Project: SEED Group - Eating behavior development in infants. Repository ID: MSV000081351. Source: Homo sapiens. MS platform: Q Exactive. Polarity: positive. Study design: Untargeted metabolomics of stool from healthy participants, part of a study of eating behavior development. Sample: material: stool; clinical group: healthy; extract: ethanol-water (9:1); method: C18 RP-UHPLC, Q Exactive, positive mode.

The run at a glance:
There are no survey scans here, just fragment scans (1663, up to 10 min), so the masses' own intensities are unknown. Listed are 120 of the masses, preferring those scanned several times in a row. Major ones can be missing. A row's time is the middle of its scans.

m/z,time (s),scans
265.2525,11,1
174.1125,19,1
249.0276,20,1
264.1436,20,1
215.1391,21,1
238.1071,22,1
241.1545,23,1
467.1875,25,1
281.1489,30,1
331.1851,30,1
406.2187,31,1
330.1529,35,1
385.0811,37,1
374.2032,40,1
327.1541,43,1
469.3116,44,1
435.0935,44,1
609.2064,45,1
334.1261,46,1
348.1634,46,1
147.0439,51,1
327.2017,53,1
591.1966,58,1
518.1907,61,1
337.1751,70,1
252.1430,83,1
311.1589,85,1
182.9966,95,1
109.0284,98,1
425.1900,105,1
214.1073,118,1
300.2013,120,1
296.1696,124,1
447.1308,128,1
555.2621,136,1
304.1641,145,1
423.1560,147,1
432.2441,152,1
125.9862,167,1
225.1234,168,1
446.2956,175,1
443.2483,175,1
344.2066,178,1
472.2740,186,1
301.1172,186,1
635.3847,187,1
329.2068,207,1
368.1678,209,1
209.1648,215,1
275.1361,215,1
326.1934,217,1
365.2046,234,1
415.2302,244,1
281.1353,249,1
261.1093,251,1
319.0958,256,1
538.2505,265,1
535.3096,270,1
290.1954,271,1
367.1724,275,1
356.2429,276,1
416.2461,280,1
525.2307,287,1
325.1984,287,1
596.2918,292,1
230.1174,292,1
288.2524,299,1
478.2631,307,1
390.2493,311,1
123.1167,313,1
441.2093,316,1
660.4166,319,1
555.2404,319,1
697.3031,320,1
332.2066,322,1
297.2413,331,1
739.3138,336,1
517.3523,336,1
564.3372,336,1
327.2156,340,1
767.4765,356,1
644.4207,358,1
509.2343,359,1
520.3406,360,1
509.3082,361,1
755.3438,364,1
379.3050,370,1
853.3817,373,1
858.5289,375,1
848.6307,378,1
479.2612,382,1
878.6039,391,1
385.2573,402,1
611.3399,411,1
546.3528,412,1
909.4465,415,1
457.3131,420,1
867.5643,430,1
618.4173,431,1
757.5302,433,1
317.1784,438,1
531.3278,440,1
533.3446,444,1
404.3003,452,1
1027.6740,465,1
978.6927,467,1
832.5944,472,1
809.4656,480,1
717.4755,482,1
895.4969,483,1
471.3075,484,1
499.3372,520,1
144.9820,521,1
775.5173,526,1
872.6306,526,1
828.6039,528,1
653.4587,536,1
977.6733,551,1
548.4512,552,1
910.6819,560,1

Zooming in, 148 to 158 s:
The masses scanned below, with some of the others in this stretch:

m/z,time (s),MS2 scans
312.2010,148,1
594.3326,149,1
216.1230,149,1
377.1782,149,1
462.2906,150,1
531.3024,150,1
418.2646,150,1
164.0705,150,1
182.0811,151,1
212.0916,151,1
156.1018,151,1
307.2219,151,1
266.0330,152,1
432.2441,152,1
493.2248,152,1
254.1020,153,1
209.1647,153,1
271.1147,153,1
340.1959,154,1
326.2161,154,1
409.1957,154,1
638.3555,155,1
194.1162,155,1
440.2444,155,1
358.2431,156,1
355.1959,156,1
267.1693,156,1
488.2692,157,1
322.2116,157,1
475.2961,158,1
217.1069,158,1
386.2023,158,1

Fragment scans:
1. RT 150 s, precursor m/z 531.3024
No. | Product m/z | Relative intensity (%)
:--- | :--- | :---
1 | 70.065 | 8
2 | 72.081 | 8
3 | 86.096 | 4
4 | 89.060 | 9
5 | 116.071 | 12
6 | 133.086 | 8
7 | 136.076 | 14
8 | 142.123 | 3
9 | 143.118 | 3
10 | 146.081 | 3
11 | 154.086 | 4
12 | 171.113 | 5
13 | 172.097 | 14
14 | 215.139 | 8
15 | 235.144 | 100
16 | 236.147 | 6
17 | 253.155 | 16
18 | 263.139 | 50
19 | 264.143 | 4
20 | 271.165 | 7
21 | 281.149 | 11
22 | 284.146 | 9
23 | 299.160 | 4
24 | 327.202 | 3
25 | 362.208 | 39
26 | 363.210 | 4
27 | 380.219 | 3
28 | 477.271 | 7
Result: Fragments with one fitting formula: 172.097 C8H14NO3+, 136.076 C8H10NO+, 116.071 C5H10NO2+, 89.060 C4H9O2+, 72.081 C4H10N+, 70.065 C4H8N+. Formula candidates: C24H43N4O9+ 0.10. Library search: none.

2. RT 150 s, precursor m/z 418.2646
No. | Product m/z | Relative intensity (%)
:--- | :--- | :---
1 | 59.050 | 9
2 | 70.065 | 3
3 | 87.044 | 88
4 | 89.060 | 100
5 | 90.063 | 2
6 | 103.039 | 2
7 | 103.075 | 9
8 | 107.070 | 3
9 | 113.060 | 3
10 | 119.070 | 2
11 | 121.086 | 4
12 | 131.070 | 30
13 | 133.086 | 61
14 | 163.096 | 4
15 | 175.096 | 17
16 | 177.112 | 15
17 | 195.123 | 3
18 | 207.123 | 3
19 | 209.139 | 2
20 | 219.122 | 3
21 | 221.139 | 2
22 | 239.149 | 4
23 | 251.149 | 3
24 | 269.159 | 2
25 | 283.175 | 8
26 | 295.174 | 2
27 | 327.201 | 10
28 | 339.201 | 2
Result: Likely formula C17H36O10 ([M+NH4]+, ion C17H40NO10+). Estimated probability 0.81.
Peak assignments:
- 327.201: C14H31O8+ loss of C3H9NO2
- 283.175: C12H27O7+
- 239.149: C10H23O6+
- 177.112: C8H17O4+
- 175.096: C8H15O4+
- 163.096: C7H15O4+
- 131.070: C6H11O3+
- 103.075: C5H11O2+
- 89.060: C4H9O2+
- 87.044: C4H7O2+
- 59.050: C3H7O+

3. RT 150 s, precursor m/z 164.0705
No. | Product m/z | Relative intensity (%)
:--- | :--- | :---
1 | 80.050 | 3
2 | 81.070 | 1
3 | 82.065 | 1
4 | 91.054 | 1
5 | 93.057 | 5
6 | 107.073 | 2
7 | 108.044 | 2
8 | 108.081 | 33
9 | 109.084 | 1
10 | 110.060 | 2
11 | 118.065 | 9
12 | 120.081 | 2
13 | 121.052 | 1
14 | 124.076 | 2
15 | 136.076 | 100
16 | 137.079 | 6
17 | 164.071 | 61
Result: The ion is C9H10NO2+. Estimated probability 0.99.
Peak assignments:
- 164.071: precursor
- 136.076: C8H10NO+ loss of CO
- 118.065: C8H8N+ loss of CH2O2
- 108.081: C7H10N+ loss of C2O2

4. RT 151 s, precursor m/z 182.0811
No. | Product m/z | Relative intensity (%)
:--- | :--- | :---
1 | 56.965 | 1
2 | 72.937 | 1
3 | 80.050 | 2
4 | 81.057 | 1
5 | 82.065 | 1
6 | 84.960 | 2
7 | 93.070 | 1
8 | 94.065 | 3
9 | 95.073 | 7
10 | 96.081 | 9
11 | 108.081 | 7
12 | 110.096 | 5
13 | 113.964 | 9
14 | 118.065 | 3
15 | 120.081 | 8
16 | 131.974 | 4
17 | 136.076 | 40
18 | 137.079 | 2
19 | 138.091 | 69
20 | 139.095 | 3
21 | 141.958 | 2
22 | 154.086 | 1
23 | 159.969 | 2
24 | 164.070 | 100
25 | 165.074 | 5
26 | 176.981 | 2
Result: Likely formula C9H11NO3 ([M+H]+, ion C9H12NO3+). Estimated probability 0.92.
Peak assignments:
- 164.070: C9H10NO2+ loss of H2O
- 138.091: C8H12NO+ loss of CO2
- 136.076: C8H10NO+ loss of CH2O2
- 120.081: C8H10N+ loss of CH2O3
- 110.096: C7H12N+ loss of C2O3
- 108.081: C7H10N+ loss of C2H2O3
- 96.081: C6H10N+ loss of C3H2O3

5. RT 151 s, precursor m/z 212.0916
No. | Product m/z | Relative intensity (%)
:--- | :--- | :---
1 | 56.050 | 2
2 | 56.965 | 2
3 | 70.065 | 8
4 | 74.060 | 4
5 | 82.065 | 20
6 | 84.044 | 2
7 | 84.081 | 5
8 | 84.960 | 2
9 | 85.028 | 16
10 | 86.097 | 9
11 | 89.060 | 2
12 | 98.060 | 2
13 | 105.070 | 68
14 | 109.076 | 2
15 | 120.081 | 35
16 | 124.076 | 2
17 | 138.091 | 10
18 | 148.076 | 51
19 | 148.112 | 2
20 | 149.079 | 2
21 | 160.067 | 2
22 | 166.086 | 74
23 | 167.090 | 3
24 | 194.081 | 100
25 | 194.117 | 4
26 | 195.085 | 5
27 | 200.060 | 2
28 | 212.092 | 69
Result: Likely formula C10H13NO4 ([M+H]+, ion C10H14NO4+). Estimated probability 0.92.
Peak assignments:
- 212.092: precursor
- 194.081: C10H12NO3+ loss of H2O
- 166.086: C9H12NO2+ loss of CH2O2
- 148.076: C9H10NO+ loss of CH2O2 + H2O
- 138.091: C8H12NO+ loss of C2H2O3
- 120.081: C8H10N+ loss of C2H4O4
- 105.070: C8H9+
- 85.028: C4H5O2+
- 84.081: C5H10N+
- 82.065: C5H8N+
- 70.065: C4H8N+

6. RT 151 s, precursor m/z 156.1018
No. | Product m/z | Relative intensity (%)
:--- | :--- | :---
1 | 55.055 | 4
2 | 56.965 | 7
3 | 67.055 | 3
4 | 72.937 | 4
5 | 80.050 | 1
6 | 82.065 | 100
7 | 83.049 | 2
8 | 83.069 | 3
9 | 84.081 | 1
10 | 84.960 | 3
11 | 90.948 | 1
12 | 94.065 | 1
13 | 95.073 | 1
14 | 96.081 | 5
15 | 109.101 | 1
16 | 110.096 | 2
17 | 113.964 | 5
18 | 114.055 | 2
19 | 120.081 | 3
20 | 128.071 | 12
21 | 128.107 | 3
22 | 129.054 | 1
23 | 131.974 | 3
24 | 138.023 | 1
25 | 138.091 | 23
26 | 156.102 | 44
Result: The ion is C8H14NO2+. Estimated probability 0.97.
Peak assignments:
- 156.102: precursor
- 138.091: C8H12NO+ loss of H2O
- 128.071: C6H10NO2+ loss of C2H4
- 96.081: C6H10N+ loss of C2H4O2
- 82.065: C5H8N+ loss of C3H6O2

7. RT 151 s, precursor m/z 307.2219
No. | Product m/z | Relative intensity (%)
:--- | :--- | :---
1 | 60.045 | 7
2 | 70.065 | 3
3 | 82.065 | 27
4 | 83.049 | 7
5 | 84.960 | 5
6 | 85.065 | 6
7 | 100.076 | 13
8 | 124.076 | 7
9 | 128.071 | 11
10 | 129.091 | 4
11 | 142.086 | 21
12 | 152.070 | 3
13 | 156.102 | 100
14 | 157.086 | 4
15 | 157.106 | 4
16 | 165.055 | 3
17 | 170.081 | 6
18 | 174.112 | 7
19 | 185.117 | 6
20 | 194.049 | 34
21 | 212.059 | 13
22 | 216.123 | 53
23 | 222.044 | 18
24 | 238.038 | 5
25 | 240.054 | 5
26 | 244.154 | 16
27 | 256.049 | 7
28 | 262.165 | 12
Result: Best ion formula, uncertain: C14H31N2O5+. Estimated probability 0.63.
Peak assignments:
- 262.165: C12H24NO5+ loss of C2H7N
- 244.154: C12H22NO4+
- 174.112: C8H16NO3+
- 157.086: C8H13O3+
- 156.102: C8H14NO2+
- 142.086: C7H12NO2+
- 128.071: C6H10NO2+
- 124.076: C7H10NO+
- 100.076: C5H10NO+
- 85.065: C5H9O+
- 83.049: C5H7O+
- 82.065: C5H8N+
- 60.045: C2H6NO+

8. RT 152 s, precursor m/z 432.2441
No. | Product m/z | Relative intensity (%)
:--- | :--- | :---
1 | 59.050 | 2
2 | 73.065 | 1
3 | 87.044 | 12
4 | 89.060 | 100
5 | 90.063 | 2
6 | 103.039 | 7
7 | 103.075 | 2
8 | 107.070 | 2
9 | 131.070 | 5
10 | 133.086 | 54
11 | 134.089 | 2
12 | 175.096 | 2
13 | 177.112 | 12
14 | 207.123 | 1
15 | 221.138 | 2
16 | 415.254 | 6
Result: Best ion formula, uncertain: C17H38NO11+. Estimated probability 0.69.
Structure candidates for C17H34O11 [M+NH4]+, most likely first:
- 0.49 O=C(O)OCCOCCOCCOCCOCCOCCOCCOCCO
- 0.51 none of these
Peak assignments:
- 177.112: C8H17O4+
- 131.070: C6H11O3+
- 103.039: C4H7O3+
- 89.060: C4H9O2+
- 87.044: C4H7O2+

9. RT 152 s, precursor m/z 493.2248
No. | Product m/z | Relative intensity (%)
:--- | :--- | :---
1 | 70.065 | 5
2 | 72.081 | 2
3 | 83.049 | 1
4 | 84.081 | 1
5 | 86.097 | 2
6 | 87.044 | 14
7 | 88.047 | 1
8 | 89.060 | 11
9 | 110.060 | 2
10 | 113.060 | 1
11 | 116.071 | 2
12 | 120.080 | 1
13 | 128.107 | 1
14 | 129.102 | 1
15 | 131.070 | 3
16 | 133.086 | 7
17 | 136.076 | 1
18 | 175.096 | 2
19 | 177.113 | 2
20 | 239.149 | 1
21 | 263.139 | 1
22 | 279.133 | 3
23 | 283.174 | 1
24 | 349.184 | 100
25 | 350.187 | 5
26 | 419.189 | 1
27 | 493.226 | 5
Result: Likely formula C20H38O12 ([M+Na]+, ion C20H38NaO12+). Another ion of the same compound would help confirm this. Estimated probability 0.80.
Peak assignments:
- 493.226: precursor
- 349.184: C14H30NaO8+
- 89.060: C4H9O2+
- 87.044: C4H7O2+

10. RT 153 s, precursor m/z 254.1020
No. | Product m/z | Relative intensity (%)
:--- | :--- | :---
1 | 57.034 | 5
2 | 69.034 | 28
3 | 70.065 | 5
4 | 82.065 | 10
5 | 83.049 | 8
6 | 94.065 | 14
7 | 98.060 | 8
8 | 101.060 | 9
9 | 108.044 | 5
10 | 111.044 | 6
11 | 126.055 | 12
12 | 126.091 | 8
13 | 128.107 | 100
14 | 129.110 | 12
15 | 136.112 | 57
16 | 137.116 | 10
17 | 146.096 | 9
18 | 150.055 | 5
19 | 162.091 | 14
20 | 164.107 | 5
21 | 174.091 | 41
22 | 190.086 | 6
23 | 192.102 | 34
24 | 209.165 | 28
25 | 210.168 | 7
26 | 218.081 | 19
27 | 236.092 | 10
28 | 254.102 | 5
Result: Likely formula C12H15NO5 ([M+H]+, ion C12H16NO5+). Estimated probability 0.84.
Structure candidates for C12H15NO5 [M+H]+, most likely first:
- 0.21 CC(O)C1C(=O)N2C(C(=O)O)=C3CCCOC3C12
- 0.03 CC1OC(=O)C(O)(n2c(C=O)ccc2CO)C1C (in silico)
- 0.76 none of these
Peak assignments:
- 254.102: precursor
- 236.092: C12H14NO4+ loss of H2O
- 218.081: C12H12NO3+ loss of 2 H2O
- 192.102: C11H14NO2+ loss of CH2O3
- 190.086: C11H12NO2+ loss of CH2O2 + H2O
- 174.091: C11H12NO+ loss of CH4O4
- 164.107: C10H14NO+ loss of C2H2O4
- 162.091: C10H12NO+ loss of C2H4O4
- 150.055: C8H8NO2+
- 146.096: C10H12N+
- 136.112: C9H14N+
- 126.091: C7H12NO+
- 126.055: C6H8NO2+
- 111.044: C6H7O2+
- 108.044: C6H6NO+
- 101.060: C5H9O2+
- 98.060: C5H8NO+
- 94.065: C6H8N+
- 83.049: C5H7O+
- 82.065: C5H8N+
- 70.065: C4H8N+
- 69.034: C4H5O+
- 57.034: C3H5O+

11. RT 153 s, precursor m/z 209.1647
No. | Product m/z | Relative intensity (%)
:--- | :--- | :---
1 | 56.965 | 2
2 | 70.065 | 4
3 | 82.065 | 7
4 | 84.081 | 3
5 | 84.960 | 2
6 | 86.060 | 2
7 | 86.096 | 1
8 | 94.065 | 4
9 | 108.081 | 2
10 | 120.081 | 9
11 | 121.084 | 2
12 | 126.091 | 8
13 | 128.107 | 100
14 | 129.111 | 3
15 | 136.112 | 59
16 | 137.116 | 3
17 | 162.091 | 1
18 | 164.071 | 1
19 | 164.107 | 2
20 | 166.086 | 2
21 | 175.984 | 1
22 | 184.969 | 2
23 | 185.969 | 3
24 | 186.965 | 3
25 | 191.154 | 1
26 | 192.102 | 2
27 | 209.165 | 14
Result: The ion is C12H21N2O+. Estimated probability 0.96.
Peak assignments:
- 209.165: precursor
- 136.112: C9H14N+ loss of C3H7NO
- 128.107: C7H14NO+ loss of C5H7N
- 126.091: C7H12NO+ loss of C5H9N
- 120.081: C8H10N+ loss of C4H11NO
- 94.065: C6H8N+
- 82.065: C5H8N+
- 70.065: C4H8N+

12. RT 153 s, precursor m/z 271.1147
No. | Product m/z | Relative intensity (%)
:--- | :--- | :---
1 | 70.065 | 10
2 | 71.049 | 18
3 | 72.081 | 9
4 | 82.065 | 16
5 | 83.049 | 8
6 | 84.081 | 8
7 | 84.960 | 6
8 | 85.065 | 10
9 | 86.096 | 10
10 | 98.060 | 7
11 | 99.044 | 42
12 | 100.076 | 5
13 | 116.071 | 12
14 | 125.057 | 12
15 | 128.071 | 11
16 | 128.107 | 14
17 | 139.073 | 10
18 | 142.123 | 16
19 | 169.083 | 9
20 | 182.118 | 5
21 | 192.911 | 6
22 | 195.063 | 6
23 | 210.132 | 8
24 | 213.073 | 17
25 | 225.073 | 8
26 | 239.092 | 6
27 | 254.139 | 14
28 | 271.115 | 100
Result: Likely inorganic or metal-containing ion. This scan alone may not settle the call. Estimated probability 0.78.

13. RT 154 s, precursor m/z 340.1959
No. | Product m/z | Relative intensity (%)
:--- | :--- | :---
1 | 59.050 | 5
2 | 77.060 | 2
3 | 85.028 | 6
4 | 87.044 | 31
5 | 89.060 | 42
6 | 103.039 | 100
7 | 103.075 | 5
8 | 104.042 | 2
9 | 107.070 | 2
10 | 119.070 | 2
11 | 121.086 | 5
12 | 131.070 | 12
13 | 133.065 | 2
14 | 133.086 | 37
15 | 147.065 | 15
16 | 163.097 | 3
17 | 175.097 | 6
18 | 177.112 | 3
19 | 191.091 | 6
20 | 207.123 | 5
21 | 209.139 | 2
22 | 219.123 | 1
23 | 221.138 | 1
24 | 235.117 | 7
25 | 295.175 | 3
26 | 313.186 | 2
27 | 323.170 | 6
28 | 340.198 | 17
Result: [M+NH4]+ of C14H26O8; best candidate, uncertain: 1,4,7,10,13,16,19-heptaoxacyclohenicosan-2-one, O=C1COCCOCCOCCOCCOCCOCCO1. Estimated probability 0.64.
Structure candidates for C14H26O8 [M+NH4]+, most likely first:
- 0.64 1,4,7,10,13,16,19-heptaoxacyclohenicosan-2-one, O=C1COCCOCCOCCOCCOCCOCCO1
- 0.36 none of these
Peak assignments:
- 340.198: precursor
- 323.170: C14H27O8+ loss of NH3
- 235.117: C10H19O6+
- 207.123: C9H19O5+
- 191.091: C8H15O5+
- 175.097: C8H15O4+
- 147.065: C6H11O4+
- 131.070: C6H11O3+
- 121.086: C5H13O3+
- 103.075: C5H11O2+
- 103.039: C4H7O3+
- 89.060: C4H9O2+
- 87.044: C4H7O2+
- 85.028: C4H5O2+
- 59.050: C3H7O+

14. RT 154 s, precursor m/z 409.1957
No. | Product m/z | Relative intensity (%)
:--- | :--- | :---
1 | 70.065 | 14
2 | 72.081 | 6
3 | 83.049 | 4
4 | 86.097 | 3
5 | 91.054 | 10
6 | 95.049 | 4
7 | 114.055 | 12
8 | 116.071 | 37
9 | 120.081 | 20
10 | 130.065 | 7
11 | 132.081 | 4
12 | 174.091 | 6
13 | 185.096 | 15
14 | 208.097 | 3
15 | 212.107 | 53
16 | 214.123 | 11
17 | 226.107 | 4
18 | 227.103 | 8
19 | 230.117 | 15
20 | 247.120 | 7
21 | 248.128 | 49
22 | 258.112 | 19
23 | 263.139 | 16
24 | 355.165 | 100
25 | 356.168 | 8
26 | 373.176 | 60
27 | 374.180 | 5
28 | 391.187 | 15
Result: Likely formula C20H28N2O7 ([M+H]+, ion C20H29N2O7+). Estimated probability 0.87. Class: Carboxylic acids and derivatives.
Peak assignments:
- 391.187: C20H27N2O6+ loss of H2O
- 373.176: C20H25N2O5+ loss of 2 H2O
- 355.165: C20H23N2O4+ loss of 3 H2O
- 263.139: C14H19N2O3+
- 258.112: C15H16NO3+
- 248.128: C14H18NO3+
- 230.117: C14H16NO2+
- 227.103: C10H15N2O4+
- 226.107: C11H16NO4+
- 214.123: C14H16NO+
- 212.107: C14H14NO+
- 185.096: C13H13O+
- 174.091: C11H12NO+
- 132.081: C9H10N+
- 130.065: C9H8N+
- 120.081: C8H10N+
- 116.071: C5H10NO2+
- 114.055: C5H8NO2+
- 95.049: C6H7O+
- 91.054: C7H7+
- 72.081: C4H10N+
- 70.065: C4H8N+

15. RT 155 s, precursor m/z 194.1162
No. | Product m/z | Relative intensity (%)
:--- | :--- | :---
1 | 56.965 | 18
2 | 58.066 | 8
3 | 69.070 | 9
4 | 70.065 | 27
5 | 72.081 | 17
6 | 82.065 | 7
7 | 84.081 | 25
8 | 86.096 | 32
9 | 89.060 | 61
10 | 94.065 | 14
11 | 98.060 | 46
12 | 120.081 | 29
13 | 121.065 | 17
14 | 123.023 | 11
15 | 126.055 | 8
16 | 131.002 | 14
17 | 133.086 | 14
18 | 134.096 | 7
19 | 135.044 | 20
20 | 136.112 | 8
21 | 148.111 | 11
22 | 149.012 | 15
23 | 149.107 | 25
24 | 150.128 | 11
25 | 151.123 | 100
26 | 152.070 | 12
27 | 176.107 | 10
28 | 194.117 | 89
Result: The ion is C11H16NO2+. Estimated probability 0.98.
Peak assignments:
- 194.117: precursor
- 176.107: C11H14NO+ loss of H2O
- 152.070: C8H10NO2+ loss of C3H6
- 150.128: C10H16N+ loss of CO2
- 148.111: C10H14N+ loss of CH2O2
- 136.112: C9H14N+ loss of C2H2O2
- 135.044: C8H7O2+ loss of C3H9N
- 134.096: C9H12N+ loss of C2H4O2
- 126.055: C6H8NO2+ loss of C5H8
- 121.065: C8H9O+ loss of C3H7NO
- 120.081: C8H10N+ loss of C3H6O2
- 98.060: C5H8NO+ loss of C6H8O
- 94.065: C6H8N+
- 86.096: C5H12N+
- 84.081: C5H10N+
- 82.065: C5H8N+
- 72.081: C4H10N+
- 70.065: C4H8N+
- 69.070: C5H9+
- 58.066: C3H8N+

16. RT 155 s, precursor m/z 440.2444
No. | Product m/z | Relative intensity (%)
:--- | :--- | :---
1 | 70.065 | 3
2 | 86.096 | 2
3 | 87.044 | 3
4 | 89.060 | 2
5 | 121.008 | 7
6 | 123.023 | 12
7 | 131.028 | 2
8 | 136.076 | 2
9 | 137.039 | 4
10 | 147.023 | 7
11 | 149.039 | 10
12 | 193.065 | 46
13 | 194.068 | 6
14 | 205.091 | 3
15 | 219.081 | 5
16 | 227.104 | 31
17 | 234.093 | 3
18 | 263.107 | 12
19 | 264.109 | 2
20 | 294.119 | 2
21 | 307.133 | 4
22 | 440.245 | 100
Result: Best ion formula, uncertain: C17H39NNaO10+. Another ion of the same compound would help confirm this.

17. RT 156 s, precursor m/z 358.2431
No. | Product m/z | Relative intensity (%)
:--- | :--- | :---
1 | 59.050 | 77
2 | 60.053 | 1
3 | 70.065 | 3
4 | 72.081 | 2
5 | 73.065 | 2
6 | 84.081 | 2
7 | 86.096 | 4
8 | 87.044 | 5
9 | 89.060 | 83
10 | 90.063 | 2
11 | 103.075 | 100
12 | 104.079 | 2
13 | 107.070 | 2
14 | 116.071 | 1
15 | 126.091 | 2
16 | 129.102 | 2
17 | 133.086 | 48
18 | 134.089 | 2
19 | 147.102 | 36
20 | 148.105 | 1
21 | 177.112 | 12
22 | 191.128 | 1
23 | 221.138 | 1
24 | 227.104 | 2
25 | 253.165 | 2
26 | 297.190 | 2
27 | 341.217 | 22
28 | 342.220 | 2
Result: Likely COCCOCCOCCOCCOCCOCCOCCO (C15H32O8, [M+NH4]+). Estimated probability 0.74. Class: Organooxygen compounds.
Structure candidates for C15H32O8 [M+NH4]+, most likely first:
- 0.74 COCCOCCOCCOCCOCCOCCOCCO
- 0.26 none of these
Peak assignments:
- 341.217: C15H33O8+ loss of NH3
- 177.112: C8H17O4+
- 147.102: C7H15O3+ (*CCOCCOCCOC)
- 103.075: C5H11O2+ (*CCOCCOC)
- 89.060: C4H9O2+
- 87.044: C4H7O2+
- 59.050: C3H7O+

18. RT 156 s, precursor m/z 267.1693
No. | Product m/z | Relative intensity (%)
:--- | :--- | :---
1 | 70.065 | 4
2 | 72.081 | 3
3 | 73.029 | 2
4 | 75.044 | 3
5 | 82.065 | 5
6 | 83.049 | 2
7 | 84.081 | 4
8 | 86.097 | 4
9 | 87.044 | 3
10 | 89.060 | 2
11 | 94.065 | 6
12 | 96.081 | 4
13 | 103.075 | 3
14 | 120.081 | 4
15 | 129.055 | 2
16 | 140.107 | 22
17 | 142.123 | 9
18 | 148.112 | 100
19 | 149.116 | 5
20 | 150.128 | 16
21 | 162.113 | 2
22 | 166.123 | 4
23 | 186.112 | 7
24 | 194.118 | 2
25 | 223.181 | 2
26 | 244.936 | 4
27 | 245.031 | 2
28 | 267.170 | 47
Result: Best ion formula, uncertain: C14H23N2O3+. Estimated probability 0.83.
Peak assignments:
- 267.170: precursor
- 186.112: C9H16NO3+ loss of C5H7N
- 166.123: C10H16NO+
- 150.128: C10H16N+
- 148.112: C10H14N+
- 142.123: C8H16NO+
- 140.107: C8H14NO+
- 120.081: C8H10N+
- 96.081: C6H10N+
- 94.065: C6H8N+
- 84.081: C5H10N+
- 82.065: C5H8N+
- 70.065: C4H8N+

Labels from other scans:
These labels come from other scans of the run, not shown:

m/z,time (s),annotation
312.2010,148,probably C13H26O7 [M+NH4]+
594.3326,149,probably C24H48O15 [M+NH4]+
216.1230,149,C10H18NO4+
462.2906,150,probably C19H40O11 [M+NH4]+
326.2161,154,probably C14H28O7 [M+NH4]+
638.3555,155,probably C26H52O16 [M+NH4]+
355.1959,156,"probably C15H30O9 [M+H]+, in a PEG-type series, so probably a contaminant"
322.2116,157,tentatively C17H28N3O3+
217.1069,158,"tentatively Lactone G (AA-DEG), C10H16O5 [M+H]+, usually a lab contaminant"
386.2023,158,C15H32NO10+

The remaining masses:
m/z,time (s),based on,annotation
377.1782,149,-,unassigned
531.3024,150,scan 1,unassigned
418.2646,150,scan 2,probably C17H36O10 [M+NH4]+
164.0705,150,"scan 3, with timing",probably [M+H-H2O]+ of the molecule that gives 182.0811 (C9H11NO3)
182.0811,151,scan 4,probably C9H11NO3 [M+H]+
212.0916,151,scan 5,probably C10H13NO4 [M+H]+
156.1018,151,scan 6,C8H14NO2+
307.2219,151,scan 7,tentatively C14H31N2O5+
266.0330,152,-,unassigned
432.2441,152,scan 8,tentatively C17H38NO11+
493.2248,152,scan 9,probably C20H38O12 [M+Na]+
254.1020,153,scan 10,probably C12H15NO5 [M+H]+
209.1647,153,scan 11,C12H21N2O+
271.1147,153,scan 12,probably an inorganic or metal-containing ion
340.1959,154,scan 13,"tentatively 1,4,7,10,13,16,19-heptaoxacyclohenicosan-2-one, C14H26O8 [M+NH4]+, usually a lab contaminant"
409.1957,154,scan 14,probably C20H28N2O7 [M+H]+
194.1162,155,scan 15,C11H16NO2+
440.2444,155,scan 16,tentatively C17H39NNaO10+
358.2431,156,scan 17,"likely COCCOCCOCCOCCOCCOCCOCCO, C15H32O8 [M+NH4]+, usually a lab contaminant"
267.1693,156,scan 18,tentatively C14H23N2O3+
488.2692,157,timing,probably [M+NH4]+ of the molecule that gives 493.2248 (C20H38O12)
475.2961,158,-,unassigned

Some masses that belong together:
- At 151 s, 2 masses probably come from one molecule, C9H11NO3: 182.0811 [M+H]+ and 164.0705 [M+H-H2O]+.
- At 152 s, 2 masses probably come from one molecule, C20H38O12: 493.2248 [M+Na]+ and 488.2692 [M+NH4]+.